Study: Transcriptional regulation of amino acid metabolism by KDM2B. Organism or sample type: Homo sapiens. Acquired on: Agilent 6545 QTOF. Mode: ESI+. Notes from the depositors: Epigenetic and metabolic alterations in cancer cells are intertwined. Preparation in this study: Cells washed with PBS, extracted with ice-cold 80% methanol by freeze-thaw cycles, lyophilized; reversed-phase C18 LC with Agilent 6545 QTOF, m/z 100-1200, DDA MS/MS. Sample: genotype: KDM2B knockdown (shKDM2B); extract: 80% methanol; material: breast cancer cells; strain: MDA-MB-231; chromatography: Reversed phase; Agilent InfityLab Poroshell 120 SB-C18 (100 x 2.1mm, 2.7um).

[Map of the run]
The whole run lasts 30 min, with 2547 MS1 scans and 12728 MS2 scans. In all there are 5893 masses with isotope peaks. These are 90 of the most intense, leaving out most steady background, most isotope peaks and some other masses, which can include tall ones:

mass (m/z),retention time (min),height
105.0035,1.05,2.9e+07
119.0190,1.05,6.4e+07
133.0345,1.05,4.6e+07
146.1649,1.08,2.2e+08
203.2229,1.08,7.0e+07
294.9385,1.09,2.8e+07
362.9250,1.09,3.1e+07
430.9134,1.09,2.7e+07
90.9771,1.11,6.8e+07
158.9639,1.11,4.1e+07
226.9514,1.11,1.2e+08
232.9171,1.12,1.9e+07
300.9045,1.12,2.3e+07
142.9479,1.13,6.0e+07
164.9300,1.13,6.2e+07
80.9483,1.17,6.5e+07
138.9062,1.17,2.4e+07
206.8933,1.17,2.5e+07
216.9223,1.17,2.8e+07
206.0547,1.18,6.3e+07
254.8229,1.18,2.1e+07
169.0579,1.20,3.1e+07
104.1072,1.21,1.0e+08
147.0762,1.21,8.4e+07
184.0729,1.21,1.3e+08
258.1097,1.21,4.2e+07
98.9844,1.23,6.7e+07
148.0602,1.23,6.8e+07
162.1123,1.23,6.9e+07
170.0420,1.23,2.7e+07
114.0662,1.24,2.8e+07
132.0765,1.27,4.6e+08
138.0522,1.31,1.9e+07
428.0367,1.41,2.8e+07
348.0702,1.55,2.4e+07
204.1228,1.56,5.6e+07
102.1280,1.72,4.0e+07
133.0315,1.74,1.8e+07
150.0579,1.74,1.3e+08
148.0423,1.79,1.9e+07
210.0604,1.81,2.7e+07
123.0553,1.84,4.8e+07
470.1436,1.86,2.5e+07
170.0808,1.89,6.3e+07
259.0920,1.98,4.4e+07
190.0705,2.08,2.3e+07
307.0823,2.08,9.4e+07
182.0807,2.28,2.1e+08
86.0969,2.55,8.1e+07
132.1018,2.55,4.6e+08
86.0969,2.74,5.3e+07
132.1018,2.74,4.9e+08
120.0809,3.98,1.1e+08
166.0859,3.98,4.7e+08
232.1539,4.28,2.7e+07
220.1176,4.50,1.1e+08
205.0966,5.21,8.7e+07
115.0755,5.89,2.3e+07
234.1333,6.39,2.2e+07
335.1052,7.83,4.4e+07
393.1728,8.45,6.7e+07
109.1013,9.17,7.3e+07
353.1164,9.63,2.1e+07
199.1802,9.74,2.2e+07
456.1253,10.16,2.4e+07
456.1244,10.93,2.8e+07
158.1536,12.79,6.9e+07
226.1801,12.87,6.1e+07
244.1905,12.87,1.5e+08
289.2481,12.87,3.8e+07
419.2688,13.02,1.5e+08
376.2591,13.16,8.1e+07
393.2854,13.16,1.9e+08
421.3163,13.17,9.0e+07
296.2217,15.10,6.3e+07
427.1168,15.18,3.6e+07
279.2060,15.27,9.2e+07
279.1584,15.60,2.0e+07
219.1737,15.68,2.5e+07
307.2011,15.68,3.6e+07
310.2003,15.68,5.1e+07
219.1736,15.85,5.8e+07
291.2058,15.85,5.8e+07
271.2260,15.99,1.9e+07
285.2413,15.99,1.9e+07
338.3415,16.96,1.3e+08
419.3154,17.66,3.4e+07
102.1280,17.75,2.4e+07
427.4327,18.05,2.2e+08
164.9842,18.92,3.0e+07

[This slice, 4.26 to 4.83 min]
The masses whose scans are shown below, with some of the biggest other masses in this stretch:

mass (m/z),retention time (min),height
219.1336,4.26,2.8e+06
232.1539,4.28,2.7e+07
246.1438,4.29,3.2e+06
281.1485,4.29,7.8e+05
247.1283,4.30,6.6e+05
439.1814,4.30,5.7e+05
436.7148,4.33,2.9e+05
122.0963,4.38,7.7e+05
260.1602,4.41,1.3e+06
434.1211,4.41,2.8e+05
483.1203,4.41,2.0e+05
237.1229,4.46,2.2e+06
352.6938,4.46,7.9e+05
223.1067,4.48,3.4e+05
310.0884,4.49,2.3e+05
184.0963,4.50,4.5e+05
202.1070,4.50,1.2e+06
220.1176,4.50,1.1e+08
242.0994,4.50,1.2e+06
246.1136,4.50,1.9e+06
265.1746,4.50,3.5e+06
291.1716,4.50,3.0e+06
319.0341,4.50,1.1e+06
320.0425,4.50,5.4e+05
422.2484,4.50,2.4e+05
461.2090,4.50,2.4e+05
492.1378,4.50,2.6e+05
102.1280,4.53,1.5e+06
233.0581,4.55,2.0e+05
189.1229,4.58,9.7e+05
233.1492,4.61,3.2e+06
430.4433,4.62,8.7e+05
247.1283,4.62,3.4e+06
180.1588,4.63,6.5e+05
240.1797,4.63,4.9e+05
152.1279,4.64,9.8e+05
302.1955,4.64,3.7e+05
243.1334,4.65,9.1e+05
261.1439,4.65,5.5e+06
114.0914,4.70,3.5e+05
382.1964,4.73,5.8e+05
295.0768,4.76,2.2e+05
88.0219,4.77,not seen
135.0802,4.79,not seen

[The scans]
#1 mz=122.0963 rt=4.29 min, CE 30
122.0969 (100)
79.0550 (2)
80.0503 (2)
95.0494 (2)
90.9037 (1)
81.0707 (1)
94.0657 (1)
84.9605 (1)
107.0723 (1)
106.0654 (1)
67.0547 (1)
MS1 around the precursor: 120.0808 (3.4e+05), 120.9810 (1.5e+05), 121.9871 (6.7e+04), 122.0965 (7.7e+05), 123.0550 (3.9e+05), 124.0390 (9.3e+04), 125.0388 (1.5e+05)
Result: The ion is C8H12N+.

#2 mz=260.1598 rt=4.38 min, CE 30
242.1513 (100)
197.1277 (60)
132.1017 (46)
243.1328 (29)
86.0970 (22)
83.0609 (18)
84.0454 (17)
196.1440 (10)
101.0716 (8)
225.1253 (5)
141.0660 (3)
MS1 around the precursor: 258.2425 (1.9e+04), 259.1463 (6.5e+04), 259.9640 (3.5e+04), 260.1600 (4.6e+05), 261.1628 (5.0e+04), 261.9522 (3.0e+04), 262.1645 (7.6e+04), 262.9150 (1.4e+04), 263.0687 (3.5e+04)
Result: Ion C11H22N3O4+, likely [M+H]+ of C11H21N3O4; structure open. Likely class: Carboxylic acids and derivatives.
Chance of each structure for C11H21N3O4 [M+H]+:
  Gln-Ile, CCC(C)C(NC(=O)C(N)CCC(N)=O)C(=O)O 0.10
  Gln-Leu, CC(C)CC(NC(=O)C(N)CCC(N)=O)C(=O)O 0.06
  none of these 0.84

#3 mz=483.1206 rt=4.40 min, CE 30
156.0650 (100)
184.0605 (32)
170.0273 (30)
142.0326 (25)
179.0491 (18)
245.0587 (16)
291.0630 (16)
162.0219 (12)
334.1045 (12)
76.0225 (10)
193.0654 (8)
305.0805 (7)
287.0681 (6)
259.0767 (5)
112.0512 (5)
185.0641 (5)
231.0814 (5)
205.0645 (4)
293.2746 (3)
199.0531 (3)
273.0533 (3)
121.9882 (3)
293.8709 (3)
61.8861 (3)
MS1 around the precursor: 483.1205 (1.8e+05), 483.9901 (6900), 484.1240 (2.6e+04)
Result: Ion C16H27N4O9S2+, likely [M+H]+ of C16H26N4O9S2; structure open. Likely class: Carboxylic acids and derivatives.
Chance of each structure for C16H26N4O9S2 [M+H]+:
  CC(NC(CCC(=O)NC(CS)C(=O)NCC(=O)O)C(=O)O)C(=O)NC(CS)C(=O)O (in silico) 0.22
  none of these 0.78

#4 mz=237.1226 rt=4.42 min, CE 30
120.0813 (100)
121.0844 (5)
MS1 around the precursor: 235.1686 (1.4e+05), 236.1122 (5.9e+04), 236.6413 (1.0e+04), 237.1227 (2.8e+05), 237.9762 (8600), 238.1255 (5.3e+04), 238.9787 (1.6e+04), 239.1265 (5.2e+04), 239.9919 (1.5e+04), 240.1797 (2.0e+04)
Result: Ion C12H17N2O3+, likely [M+H]+ of C12H16N2O3; structure open. Likely class: Carboxylic acids and derivatives.

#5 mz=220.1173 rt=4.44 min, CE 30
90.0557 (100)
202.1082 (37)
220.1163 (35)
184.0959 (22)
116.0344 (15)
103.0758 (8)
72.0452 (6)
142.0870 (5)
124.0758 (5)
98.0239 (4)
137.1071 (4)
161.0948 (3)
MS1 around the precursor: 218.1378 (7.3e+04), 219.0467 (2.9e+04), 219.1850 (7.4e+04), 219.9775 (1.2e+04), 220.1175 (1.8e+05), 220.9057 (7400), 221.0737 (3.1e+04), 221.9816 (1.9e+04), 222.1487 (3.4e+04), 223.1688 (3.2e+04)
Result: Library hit: pantothenic acid; C9H17NO5; [M+H]+; CC(C)(CO)C(O)C(=O)NCCC(=O)O. No standard was run, so an isomer is possible. Compound class: Organic oxygen compounds > Organooxygen compounds.

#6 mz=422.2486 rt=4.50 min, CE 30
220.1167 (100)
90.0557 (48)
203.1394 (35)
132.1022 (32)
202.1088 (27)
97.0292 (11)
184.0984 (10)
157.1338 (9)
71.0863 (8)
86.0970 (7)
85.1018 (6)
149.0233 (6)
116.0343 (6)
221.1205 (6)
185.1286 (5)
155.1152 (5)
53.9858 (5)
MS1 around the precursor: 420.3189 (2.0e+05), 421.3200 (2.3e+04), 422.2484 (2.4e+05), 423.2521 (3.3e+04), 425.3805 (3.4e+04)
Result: Fragments with one fitting formula: 157.1338 C8H17N2O+, 132.1022 C6H14NO2+, 97.0292 C5H5O2+, 90.0557 C3H8NO2+, 71.0863 C5H11+.

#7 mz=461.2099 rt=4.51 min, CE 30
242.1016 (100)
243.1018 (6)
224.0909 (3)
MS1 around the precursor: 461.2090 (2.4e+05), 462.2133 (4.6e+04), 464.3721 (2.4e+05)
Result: Elutes with scan 5, and together they fit one molecule, C9H17NO5, as [M+H]+ there and [2M+Na]+ here. So this ion is probably C18H34N2NaO10+.

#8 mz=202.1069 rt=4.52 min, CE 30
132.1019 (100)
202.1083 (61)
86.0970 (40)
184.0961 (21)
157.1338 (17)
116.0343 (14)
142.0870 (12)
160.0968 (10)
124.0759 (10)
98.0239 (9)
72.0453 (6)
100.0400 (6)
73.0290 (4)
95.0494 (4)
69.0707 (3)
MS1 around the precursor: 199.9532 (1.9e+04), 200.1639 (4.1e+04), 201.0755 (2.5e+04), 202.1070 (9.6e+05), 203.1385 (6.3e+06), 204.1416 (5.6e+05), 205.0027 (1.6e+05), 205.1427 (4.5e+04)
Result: The ion is C9H16NO4+. Likely class: Carboxylic acids and derivatives.

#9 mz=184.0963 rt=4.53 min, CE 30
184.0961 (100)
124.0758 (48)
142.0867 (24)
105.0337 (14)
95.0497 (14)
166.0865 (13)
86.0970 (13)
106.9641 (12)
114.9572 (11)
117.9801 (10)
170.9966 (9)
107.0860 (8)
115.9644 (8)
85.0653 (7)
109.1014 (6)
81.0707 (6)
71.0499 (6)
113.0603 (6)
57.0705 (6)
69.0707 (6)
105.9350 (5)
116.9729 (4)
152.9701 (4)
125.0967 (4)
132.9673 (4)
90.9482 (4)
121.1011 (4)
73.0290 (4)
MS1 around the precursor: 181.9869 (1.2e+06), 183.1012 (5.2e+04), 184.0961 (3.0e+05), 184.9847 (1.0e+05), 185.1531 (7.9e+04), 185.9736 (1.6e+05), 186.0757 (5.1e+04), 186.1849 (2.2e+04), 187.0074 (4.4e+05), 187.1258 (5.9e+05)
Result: The ion is C9H14NO3+.

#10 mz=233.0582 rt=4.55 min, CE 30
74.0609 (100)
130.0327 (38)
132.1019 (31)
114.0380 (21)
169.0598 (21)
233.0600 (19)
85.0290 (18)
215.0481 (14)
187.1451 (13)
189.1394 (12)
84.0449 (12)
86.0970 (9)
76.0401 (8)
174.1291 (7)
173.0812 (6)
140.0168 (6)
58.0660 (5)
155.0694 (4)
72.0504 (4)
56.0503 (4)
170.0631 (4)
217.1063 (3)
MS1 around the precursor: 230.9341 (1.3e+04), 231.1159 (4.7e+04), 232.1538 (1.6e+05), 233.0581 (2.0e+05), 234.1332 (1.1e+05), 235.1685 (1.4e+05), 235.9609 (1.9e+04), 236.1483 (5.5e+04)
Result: Neutral losses: H2O to 215.0481. Best ion formula, uncertain: C8H13N2O4S+.

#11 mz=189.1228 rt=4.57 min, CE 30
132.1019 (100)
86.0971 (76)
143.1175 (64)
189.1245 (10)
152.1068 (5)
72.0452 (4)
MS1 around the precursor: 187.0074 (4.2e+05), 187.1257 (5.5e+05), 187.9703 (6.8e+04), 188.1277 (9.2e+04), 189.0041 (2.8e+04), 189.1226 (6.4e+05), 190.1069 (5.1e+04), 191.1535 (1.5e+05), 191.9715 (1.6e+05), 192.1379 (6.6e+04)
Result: Ion C8H17N2O3+, likely [M+H]+ of C8H16N2O3; structure open. Likely class: Carboxylic acids and derivatives.
Chance of each structure for C8H16N2O3 [M+H]+:
  Gly-Ile, CCC(C)C(NC(=O)CN)C(=O)O 0.15
  Gly-Leu, CC(C)CC(NC(=O)CN)C(=O)O 0.12
  none of these 0.73

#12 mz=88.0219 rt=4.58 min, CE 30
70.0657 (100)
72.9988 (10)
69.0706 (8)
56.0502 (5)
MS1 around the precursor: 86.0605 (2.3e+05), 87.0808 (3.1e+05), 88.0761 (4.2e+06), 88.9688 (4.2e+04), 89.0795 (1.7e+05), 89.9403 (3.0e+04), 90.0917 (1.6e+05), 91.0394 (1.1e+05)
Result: Not annotated.

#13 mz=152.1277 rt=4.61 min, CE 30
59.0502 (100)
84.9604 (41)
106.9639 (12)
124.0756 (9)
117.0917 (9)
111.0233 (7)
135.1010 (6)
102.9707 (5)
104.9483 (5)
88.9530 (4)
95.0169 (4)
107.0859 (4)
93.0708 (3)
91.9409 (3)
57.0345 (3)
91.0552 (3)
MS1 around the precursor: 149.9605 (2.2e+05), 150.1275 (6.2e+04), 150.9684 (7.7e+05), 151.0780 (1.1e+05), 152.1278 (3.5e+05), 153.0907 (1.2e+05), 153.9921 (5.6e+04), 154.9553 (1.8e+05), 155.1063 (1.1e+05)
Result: Best ion formula, uncertain: C6H18NO3+. This ion alone may not settle the call.

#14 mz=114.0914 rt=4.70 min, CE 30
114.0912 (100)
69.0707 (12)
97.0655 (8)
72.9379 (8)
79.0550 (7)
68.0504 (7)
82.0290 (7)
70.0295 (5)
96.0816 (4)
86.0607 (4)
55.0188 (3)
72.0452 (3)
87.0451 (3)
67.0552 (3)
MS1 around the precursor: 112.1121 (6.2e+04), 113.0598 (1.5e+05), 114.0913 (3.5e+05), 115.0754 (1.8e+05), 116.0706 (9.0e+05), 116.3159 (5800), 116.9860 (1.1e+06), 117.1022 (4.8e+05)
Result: Ion C6H12NO+, likely [M+H]+ of C6H11NO; structure open. Likely class: Carboxylic acids and derivatives.
Chance of each structure:
  Caprolactam, OC1=NCCCCC1 as [M+H]+ 0.48
  Leucine, CC(C)CC(N)C(=O)O as [M+H-H2O]+ 0.15
  2-iminohexanal, CCCCC(=N)C=O as [M+H]+ 0.04
  none of these 0.33

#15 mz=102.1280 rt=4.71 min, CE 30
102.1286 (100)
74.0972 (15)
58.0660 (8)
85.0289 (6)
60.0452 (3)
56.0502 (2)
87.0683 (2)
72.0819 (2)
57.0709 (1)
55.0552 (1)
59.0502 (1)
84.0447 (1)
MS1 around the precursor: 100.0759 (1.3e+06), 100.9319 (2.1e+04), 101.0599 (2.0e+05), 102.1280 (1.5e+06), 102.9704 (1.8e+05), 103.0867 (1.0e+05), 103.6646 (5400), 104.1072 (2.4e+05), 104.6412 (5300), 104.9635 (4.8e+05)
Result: Ion C6H16N+, likely [M+H]+ of C6H15N; structure open. Likely class: Organonitrogen compounds.
Chance of each structure for C6H15N [M+H]+:
  Triethylamine, CCN(CC)CC 0.52
  hexylamine, CCCCCCN 0.05
  none of these 0.43

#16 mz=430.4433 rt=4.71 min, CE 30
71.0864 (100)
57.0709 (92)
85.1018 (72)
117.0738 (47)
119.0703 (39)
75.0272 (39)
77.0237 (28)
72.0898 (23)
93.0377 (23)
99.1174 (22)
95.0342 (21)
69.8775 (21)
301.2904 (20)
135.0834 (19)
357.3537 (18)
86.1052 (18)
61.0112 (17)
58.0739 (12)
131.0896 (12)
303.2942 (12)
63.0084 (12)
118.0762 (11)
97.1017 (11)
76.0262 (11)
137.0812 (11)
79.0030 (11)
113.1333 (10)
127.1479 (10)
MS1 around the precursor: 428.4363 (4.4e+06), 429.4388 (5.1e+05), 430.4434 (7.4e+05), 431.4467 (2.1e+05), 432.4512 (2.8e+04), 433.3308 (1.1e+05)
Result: Fragments with one fitting formula: 119.0703 C5H11O3+, 99.1174 C7H15+, 97.1017 C7H13+, 85.1018 C6H13+, 77.0237 C2H5O3+.

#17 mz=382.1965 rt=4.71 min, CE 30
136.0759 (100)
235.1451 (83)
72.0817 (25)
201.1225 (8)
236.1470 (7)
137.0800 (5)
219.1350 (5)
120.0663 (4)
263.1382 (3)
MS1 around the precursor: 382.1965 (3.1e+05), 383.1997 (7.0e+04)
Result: Ion C18H28N3O6+, likely [M+H]+ of C18H27N3O6; structure open. Likely class: Polypeptides.
Chance of each structure for C18H27N3O6 [M+H]+:
  Tyr-Val-Thr, CC(C)C(NC(=O)C(N)Cc1ccc(O)cc1)C(=O)NC(C(=O)O)C(C)O 0.48
  none of these 0.52

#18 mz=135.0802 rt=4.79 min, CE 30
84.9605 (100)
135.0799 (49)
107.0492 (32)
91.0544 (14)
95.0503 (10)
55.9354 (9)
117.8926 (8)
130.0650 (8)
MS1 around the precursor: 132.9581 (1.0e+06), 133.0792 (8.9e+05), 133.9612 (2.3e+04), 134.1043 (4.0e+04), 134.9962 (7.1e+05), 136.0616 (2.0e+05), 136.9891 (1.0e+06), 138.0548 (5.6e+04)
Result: Neutral losses: C2H4 to 107.0492. The ion is C9H11O+. This scan alone may not settle the call.

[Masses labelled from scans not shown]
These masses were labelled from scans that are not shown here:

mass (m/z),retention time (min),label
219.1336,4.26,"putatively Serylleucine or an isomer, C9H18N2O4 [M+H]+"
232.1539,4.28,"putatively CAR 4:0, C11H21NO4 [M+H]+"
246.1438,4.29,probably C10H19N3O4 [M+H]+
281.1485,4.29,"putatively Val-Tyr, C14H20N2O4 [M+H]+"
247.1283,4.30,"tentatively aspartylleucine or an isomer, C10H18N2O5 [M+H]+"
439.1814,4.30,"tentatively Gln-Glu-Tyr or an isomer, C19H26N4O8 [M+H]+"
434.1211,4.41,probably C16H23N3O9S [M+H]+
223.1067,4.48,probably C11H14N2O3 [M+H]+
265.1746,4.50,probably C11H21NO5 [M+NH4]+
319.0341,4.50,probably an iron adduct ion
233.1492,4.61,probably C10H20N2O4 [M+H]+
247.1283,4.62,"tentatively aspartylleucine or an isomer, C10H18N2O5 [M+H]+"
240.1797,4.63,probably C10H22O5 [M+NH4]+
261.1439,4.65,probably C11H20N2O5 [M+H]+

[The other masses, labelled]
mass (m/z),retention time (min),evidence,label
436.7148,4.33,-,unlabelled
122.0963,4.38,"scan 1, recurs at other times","C8H12N+ (perhaps background, or a peak's tail)"
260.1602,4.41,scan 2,probably C11H21N3O4 [M+H]+
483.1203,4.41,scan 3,probably C16H26N4O9S2 [M+H]+
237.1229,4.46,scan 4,probably C12H16N2O3 [M+H]+
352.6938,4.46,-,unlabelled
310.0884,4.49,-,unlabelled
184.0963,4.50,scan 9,C9H14NO3+
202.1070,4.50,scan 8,C9H16NO4+
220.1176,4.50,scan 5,"putatively pantothenic acid, C9H17NO5 [M+H]+"
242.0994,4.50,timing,probably [M+Na]+ of the molecule that gives 220.1176 (putatively pantothenic acid)
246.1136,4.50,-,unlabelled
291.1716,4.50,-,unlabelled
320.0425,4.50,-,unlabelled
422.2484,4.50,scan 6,unlabelled
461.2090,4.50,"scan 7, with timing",probably [2M+Na]+ of the molecule that gives 220.1176 (putatively pantothenic acid)
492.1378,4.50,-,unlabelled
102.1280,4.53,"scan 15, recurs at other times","probably C6H15N [M+H]+ (perhaps background, or a peak's tail)"
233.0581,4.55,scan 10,tentatively C8H13N2O4S+
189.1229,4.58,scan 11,probably C8H16N2O3 [M+H]+
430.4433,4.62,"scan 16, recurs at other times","unlabelled (perhaps background, or a peak's tail)"
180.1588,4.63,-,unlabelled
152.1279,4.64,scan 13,tentatively C6H18NO3+
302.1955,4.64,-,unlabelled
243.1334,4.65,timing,probably [M+H-H2O]+ of the molecule that gives 261.1439 (C11H20N2O5)
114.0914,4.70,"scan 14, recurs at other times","probably C6H11NO [M+H]+ (perhaps background, or a peak's tail)"
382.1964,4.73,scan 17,probably C18H27N3O6 [M+H]+
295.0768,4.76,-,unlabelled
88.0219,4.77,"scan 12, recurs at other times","unlabelled (perhaps background, or a peak's tail)"
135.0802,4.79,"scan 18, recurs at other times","probably C9H11O+ (not in the survey scan, so doubtful) (perhaps background, or a peak's tail)"

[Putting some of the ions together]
- At 4.50 min, 3 masses probably come from one molecule, putatively pantothenic acid (C9H17NO5): 220.1176 [M+H]+, 242.0994 [M+Na]+ and 461.2090 [2M+Na]+.
- At 4.65 min, 2 masses probably come from one molecule, C11H20N2O5: 261.1439 [M+H]+ and 243.1334 [M+H-H2O]+.